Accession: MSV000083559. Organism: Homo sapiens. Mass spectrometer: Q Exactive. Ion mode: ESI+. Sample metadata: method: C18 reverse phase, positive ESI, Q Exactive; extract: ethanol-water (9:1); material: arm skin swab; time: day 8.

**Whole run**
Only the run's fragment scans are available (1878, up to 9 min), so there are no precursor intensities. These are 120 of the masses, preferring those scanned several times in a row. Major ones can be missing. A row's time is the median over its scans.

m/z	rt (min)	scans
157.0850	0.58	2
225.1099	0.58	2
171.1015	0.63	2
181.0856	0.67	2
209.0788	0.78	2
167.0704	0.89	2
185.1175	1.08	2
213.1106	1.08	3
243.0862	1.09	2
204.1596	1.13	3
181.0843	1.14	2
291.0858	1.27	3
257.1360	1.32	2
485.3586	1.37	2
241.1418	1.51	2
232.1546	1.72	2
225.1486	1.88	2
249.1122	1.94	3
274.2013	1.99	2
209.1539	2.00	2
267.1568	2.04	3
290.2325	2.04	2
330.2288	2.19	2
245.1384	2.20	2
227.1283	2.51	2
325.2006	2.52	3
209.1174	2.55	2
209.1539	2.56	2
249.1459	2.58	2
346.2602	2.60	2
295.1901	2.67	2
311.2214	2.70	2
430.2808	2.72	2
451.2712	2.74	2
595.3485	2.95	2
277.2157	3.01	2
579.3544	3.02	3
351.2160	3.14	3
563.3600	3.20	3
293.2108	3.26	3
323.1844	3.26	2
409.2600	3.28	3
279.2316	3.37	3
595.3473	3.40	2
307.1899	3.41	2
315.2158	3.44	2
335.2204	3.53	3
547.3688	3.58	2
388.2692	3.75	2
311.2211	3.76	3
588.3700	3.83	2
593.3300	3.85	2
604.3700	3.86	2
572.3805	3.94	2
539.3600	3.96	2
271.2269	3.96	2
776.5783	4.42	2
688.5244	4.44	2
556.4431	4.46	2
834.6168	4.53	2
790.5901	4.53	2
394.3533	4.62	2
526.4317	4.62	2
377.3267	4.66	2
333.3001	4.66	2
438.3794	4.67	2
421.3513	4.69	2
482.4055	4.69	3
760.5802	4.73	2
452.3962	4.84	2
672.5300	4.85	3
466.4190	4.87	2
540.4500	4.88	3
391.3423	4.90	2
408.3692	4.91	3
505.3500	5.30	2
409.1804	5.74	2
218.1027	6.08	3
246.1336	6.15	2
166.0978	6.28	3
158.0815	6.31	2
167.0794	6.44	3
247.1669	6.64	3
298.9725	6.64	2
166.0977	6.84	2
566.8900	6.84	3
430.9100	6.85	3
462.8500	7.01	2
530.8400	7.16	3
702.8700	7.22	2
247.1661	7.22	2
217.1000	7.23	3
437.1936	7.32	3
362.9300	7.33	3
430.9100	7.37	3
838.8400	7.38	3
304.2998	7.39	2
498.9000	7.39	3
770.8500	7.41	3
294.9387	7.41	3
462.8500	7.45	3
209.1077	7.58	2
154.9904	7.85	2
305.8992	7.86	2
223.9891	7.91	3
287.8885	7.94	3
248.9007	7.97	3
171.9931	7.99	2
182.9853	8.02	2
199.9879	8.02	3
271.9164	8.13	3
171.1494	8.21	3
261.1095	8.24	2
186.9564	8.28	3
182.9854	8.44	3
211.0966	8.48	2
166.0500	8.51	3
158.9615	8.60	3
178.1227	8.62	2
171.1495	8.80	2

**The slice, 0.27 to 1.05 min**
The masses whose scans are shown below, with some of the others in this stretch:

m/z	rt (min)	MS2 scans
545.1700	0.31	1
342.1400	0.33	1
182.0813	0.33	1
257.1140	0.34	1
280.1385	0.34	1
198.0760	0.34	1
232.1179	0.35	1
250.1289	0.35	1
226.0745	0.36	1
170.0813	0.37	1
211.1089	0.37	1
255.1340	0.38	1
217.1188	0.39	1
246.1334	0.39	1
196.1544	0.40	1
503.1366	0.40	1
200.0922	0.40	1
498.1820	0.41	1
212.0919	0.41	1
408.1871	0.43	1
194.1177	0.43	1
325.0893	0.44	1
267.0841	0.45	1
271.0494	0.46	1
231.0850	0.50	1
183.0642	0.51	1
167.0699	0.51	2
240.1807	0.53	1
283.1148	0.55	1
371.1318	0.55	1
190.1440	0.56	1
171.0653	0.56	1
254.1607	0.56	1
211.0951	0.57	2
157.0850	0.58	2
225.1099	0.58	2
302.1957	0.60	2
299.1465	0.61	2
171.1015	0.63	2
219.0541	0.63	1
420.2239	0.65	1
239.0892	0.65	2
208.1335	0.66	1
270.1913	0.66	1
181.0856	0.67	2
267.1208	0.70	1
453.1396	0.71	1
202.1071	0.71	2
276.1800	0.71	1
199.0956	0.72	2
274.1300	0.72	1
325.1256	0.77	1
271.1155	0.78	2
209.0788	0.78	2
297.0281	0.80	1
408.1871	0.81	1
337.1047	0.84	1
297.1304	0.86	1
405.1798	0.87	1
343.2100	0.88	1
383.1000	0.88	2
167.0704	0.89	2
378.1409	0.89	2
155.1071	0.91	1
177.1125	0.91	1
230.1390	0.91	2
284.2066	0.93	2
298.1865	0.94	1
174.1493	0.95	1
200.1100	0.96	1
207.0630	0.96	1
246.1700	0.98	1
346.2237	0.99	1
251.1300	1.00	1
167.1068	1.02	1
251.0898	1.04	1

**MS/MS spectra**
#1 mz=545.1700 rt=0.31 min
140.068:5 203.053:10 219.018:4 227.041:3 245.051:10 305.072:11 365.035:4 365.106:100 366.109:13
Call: Ion formula C18H34NaO17+; adduct and structure open. Another ion of the same compound would help confirm this. Confidence 0.90.

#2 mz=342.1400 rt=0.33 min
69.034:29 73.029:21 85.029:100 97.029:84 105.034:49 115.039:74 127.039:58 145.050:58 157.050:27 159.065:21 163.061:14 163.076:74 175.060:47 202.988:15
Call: C12H24NO10+; most likely C12H20O10 as [M+NH4]+. No structure assigned. Confidence 0.97.

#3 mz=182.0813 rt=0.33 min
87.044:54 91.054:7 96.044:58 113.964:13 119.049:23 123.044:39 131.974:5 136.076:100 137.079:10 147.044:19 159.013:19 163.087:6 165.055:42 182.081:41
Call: [M+H]+ of C9H11NO3. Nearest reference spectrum Tyrosine, NC(Cc1ccc(O)cc1)C(=O)O; the fit is partial, so an isomer is as likely.

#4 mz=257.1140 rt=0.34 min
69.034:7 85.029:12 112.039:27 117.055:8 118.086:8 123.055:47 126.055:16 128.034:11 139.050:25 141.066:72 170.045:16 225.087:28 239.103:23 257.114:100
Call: C11H17N2O5+; most likely C11H16N2O5 as [M+H]+. No structure assigned. Confidence 0.96.
Candidates for C11H16N2O5 [M+H]+, with the chance of each: O=C1NC2OCCC2=CN1C1CC(O)C(CO)O1 (0.04); NC(=O)c1cn(C2CC(O)C(CO)O2)cc1CO (0.04); edoxudine, CCc1cn(C2CC(O)C(CO)O2)c(=O)[nH]c1=O (0.03); other (0.89)

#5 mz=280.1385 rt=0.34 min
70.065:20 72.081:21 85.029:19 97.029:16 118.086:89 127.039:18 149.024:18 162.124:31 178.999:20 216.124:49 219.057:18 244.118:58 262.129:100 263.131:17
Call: C11H22NO7+; most likely C11H21NO7 as [M+H]+. No structure assigned. Confidence 0.95. Class: Carboxylic acids and derivatives.
Candidates for C11H21NO7 [M+H]+, with the chance of each: N-(1-Deoxy-1-fructosyl)valine, CC(C)C(NCC1(O)OC(CO)C(O)C1O)C(=O)O (0.15); CC(C)C(NCC(=O)C(O)C(O)C(O)CO)C(=O)O (0.08); N-(1-deoxy-fructopyranos-1-yl)-valine betaine, CC(C)C(NCC1(O)OCC(O)C(O)C1O)C(=O)O (0.07); other (0.70)

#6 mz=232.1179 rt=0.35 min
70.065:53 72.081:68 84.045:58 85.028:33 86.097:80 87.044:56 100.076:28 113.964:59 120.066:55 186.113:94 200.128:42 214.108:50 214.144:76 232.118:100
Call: C10H18NO5+; most likely C10H17NO5 as [M+H]+. No structure assigned. Confidence 0.97.
Candidates for C10H17NO5 [M+H]+, with the chance of each: CC(C)C(NC(=O)CCCC(=O)O)C(=O)O (0.06); aminoadipic-acid-C4:0, CCCC(=O)NC(CCCC(=O)O)C(=O)O (0.04); other (0.90)

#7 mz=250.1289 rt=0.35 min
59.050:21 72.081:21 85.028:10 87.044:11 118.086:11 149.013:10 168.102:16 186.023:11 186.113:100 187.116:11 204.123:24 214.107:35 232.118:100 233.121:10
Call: C10H20NO6+; most likely C10H19NO6 as [M+H]+. No structure assigned. Confidence 0.96.
Candidates for C10H19NO6 [M+H]+, with the chance of each: CC(C)C(NCC1(O)OCC(O)C1O)C(=O)O (in silico) (0.14); CC(C)C(NCC(=O)C(O)C(O)CO)C(=O)O (0.13); O=C(O)CCCCNCC1(O)OCC(O)C1O (0.04); other (0.69)

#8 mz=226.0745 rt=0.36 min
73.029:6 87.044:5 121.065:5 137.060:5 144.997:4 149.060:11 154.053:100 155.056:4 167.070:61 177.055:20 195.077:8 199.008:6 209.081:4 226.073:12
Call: Ion formula C7H16NO5S+; adduct and structure open. Another ion of the same compound would help confirm this. Confidence 0.97.

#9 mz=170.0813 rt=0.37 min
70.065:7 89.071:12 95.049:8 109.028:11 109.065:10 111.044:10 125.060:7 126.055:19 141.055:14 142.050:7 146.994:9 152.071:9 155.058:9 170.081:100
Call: Ion formula C8H12NO3+; adduct and structure open. Confidence 0.99.
Candidates for C8H12NO3 [M+H]+, with the chance of each: 1-(2-hydroxyethyl)-2-methylpyridin-1-ium-3,4-diol, Cc1c(O)c(O)cc[n+]1CCO (0.10); other (0.90)

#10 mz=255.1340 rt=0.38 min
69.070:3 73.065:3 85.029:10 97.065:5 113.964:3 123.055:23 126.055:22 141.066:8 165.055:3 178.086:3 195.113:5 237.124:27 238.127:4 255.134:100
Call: Ion formula C12H19N2O4+; adduct and structure open. Confidence 0.93.

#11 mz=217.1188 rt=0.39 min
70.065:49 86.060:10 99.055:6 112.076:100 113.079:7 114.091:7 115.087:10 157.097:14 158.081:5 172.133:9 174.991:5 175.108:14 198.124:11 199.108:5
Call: 2,5-Bis(acetylamino)pentanoic acid, C9H16N2O4, [M+H]+, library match (level 2). SMILES CC(=O)NCCCC(NC(C)=O)C(=O)O. Class: Organic acids and derivatives / Carboxylic acids and derivatives.

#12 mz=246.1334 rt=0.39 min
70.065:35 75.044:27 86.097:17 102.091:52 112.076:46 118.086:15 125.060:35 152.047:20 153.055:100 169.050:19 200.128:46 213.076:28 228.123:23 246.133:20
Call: C11H20NO5+; most likely C11H19NO5 as [M+H]+. No structure assigned. Confidence 0.96.

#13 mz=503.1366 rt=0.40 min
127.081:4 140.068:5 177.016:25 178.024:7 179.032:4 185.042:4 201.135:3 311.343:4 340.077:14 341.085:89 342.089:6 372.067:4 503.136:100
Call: C19H28NaO14+; most likely C19H28O14 as [M+Na]+. No structure assigned. Confidence 0.98. Class: Organooxygen compounds.
Candidates for C19H28O14 [M+Na]+, with the chance of each: COc1cc(O)cc(OC2OC(CO)C(O)C(O)C2O)c1OC1OC(CO)C(O)C(O)C1O (in silico) (0.11); COc1c(OC2OC(CO)C(O)C(O)C2O)ccc(OC2OC(CO)C(O)C(O)C2O)c1O (in silico) (0.04); COc1cc(OC2OC(CO)C(O)C(O)C2O)cc(O)c1OC1OC(CO)C(O)C(O)C1O (in silico) (0.04); other (0.81)

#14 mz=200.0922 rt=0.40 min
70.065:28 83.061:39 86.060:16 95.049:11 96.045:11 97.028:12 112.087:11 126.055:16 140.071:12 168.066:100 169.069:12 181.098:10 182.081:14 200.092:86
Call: Comes out with scan 11, and together they fit one molecule, C9H16N2O4, as [M+H]+ there and [M+H-NH3]+ here. So this ion is probably C9H14NO4+.

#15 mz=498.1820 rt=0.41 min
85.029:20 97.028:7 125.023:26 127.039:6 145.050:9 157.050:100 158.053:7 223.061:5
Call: Elutes with scan 13, and the two masses fit one molecule, C19H28O14, as [M+Na]+ there and [M+NH4]+ here. So this ion is probably C19H32NO14+.

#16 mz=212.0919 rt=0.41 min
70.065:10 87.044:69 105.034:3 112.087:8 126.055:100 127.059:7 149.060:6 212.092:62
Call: Ion formula C10H14NO4+; adduct and structure open. Confidence 0.99. Class: Pyridines and derivatives.
Candidates for C10H13NO4 [M+H]+, with the chance of each: 4-(3-hydroxy-2-methyl-4-oxo-1-pyridinyl)butanoic acid, Cc1c(O)c(=O)ccn1CCCC(=O)O (0.27); other (0.73)

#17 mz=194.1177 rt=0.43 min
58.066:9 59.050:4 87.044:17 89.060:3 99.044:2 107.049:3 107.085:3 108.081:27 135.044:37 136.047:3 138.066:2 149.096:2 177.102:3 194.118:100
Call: Ion formula C11H16NO2+; adduct and structure open. Confidence 0.96.

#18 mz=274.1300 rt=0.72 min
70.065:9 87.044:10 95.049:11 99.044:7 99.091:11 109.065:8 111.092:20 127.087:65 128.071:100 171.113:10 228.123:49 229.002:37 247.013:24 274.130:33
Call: Tentative composition C13H16N5O2+. Confidence 0.59.

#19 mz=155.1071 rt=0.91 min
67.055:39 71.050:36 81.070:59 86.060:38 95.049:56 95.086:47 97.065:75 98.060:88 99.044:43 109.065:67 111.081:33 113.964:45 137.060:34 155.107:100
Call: Neutral losses: C2H6O to 109.065, C4H8 to 99.044, C2H4O2 to 95.086. C9H15O2+; most likely C9H14O2 as [M+H]+. No structure assigned. Confidence 0.94.

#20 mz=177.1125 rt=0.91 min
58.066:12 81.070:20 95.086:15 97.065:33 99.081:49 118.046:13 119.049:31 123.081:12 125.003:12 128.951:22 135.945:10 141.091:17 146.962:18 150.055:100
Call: Neutral losses: 2 H2O to 141.091. C8H17O4+; most likely C8H16O4 as [M+H]+. No structure assigned. Some main peaks are unassigned, so the spectrum may be mixed.

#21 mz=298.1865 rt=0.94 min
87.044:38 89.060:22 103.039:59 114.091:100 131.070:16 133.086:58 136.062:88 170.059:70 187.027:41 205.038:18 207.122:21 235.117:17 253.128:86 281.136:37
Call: Neutral losses: C2H7N to 253.128, C3H9NO2 to 207.122. Tentative composition C12H28NO7+. Confidence 0.81.

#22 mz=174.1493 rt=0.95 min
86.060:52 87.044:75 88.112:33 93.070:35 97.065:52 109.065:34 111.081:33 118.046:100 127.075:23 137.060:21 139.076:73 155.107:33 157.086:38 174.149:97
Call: C9H20NO2+; most likely C9H19NO2 as [M+H]+. No structure assigned.

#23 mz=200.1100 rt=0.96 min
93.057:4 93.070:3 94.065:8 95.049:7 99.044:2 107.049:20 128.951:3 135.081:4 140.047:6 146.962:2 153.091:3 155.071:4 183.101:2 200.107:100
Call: C13H14NO+; most likely C13H13NO as [M+H]+. No structure assigned. Confidence 0.74.

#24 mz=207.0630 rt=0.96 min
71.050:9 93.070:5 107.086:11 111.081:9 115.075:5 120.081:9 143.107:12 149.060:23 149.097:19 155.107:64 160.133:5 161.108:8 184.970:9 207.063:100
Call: Low-mass fragments fit 107.086 C8H11+, 93.070 C7H9+, 71.050 C4H7O+. No formula scored well. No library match.

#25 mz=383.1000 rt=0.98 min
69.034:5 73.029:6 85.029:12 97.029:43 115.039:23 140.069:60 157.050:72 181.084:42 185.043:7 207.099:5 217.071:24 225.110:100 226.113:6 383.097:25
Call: Low-mass fragments fit 115.039 C5H7O3+, 85.029 C4H5O2+, 73.029 C3H5O2+. No formula scored well. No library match.

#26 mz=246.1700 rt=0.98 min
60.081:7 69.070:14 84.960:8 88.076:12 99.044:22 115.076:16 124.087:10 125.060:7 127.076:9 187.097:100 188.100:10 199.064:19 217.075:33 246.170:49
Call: Neutral losses: C3H9N to 187.097. C12H24NO4+; most likely C12H24NO4 as [M]+. No structure assigned. Confidence 0.77.
Candidates for C12H24NO4 [M]+, with the chance of each: 2-(6-carboxyhexanoyloxy)ethyl-trimethylazanium, C[N+](C)(C)CCOC(=O)CCCCCC(=O)O (in silico) (0.12); other (0.88)

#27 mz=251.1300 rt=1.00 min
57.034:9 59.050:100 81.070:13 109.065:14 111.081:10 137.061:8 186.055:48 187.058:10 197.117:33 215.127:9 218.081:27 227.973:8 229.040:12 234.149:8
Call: Low-mass fragments fit 111.081 C7H11O+, 81.070 C6H9+, 59.050 C3H7O+, 57.034 C3H5O+. No formula scored well. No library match.

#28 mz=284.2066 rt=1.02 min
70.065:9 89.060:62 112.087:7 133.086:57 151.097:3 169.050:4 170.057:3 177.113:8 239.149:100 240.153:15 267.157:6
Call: Neutral losses: C2H7N to 239.149. Tentatively 3,6,9,12,15-Pentaoxaheptadecan-1-ol, CCOCCOCCOCCOCCOCCO (C12H26O6, [M+NH4]+). Confidence 0.53. Class: Organooxygen compounds.
Candidates for C12H26O6 [M+NH4]+, with the chance of each: 3,6,9,12,15-Pentaoxaheptadecan-1-ol, CCOCCOCCOCCOCCOCCO (0.53); other (0.47)

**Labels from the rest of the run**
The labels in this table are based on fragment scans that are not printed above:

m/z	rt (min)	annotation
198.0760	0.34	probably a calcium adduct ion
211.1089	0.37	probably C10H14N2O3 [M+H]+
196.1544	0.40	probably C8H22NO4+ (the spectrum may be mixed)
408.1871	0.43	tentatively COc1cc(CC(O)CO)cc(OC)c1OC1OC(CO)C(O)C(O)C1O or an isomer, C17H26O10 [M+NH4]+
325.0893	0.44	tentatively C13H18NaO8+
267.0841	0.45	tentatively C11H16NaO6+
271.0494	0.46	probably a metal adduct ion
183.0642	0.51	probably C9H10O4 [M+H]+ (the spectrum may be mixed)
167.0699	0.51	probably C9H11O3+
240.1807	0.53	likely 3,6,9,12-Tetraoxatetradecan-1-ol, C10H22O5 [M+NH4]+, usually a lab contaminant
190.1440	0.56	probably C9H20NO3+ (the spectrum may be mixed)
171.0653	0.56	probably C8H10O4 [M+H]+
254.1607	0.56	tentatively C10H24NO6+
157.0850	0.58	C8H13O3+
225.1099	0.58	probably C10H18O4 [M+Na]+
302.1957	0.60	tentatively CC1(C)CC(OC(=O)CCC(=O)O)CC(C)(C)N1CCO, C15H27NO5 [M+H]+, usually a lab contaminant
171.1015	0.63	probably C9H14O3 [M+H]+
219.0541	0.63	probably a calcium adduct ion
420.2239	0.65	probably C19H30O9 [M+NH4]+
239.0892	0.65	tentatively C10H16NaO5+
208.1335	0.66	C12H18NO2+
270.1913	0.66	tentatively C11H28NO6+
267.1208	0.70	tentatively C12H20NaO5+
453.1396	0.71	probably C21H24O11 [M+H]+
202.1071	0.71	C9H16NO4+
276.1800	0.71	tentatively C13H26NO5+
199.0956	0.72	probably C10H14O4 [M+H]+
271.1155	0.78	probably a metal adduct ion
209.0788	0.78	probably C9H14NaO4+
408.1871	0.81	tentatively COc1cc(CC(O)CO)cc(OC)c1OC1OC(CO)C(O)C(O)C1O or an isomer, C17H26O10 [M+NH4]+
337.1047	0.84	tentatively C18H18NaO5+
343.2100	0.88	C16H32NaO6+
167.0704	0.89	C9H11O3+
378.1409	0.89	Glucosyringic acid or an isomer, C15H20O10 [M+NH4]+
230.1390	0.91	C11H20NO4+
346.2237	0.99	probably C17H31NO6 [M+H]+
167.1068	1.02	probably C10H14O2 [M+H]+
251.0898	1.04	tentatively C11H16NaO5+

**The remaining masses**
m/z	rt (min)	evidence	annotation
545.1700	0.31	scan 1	probably C18H34NaO17+
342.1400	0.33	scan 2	probably C12H20O10 [M+NH4]+
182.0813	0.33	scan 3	tentatively Tyrosine or an isomer, C9H11NO3 [M+H]+
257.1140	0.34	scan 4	probably C11H16N2O5 [M+H]+
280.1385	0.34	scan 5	probably C11H21NO7 [M+H]+
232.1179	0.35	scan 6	probably C10H17NO5 [M+H]+
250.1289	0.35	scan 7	probably C10H19NO6 [M+H]+
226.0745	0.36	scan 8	probably C7H16NO5S+
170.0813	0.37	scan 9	C8H12NO3+
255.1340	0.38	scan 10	C12H19N2O4+
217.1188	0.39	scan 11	putatively 2,5-Bis(acetylamino)pentanoic acid, C9H16N2O4 [M+H]+
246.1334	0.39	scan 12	probably C11H19NO5 [M+H]+
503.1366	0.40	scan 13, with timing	probably [M+Na]+ of the molecule that gives 498.1820 (C19H28O14)
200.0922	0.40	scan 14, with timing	probably [M+H-NH3]+ of the molecule that gives 217.1188 (putatively 2,5-Bis(acetylamino)pentanoic acid)
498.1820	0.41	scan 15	probably C19H28O14 [M+NH4]+
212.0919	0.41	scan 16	C10H14NO4+
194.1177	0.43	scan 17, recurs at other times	C11H16NO2+ (perhaps background, or a peak's tail)
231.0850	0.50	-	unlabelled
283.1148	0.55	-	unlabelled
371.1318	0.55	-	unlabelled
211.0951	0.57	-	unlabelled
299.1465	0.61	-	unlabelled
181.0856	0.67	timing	probably [M+H-H2O]+ of the molecule that gives 199.0956 (C10H14O4)
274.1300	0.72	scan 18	tentatively C13H16N5O2+
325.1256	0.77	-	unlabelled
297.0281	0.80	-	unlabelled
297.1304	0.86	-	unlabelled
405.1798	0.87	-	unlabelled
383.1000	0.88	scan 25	unlabelled
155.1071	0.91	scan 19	probably C9H14O2 [M+H]+
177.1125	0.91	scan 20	probably C8H16O4 [M+H]+ (the spectrum may be mixed)
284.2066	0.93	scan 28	tentatively 3,6,9,12,15-Pentaoxaheptadecan-1-ol, C12H26O6 [M+NH4]+, usually a lab contaminant
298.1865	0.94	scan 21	tentatively C12H28NO7+
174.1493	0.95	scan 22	probably C9H19NO2 [M+H]+
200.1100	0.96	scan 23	probably C13H13NO [M+H]+
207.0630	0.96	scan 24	unlabelled
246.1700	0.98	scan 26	probably C12H24NO4 [M]+
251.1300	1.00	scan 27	unlabelled

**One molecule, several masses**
- At 0.39 min, 2 masses probably come from one molecule, putatively 2,5-Bis(acetylamino)pentanoic acid (C9H16N2O4): 217.1188 [M+H]+ and 200.0922 [M+H-NH3]+.
- At 0.41 min, 2 masses probably come from one molecule, C19H28O14: 498.1820 [M+NH4]+ and 503.1366 [M+Na]+.
- At 0.72 min, 2 masses probably come from one molecule, C10H14O4: 199.0956 [M+H]+ and 181.0856 [M+H-H2O]+.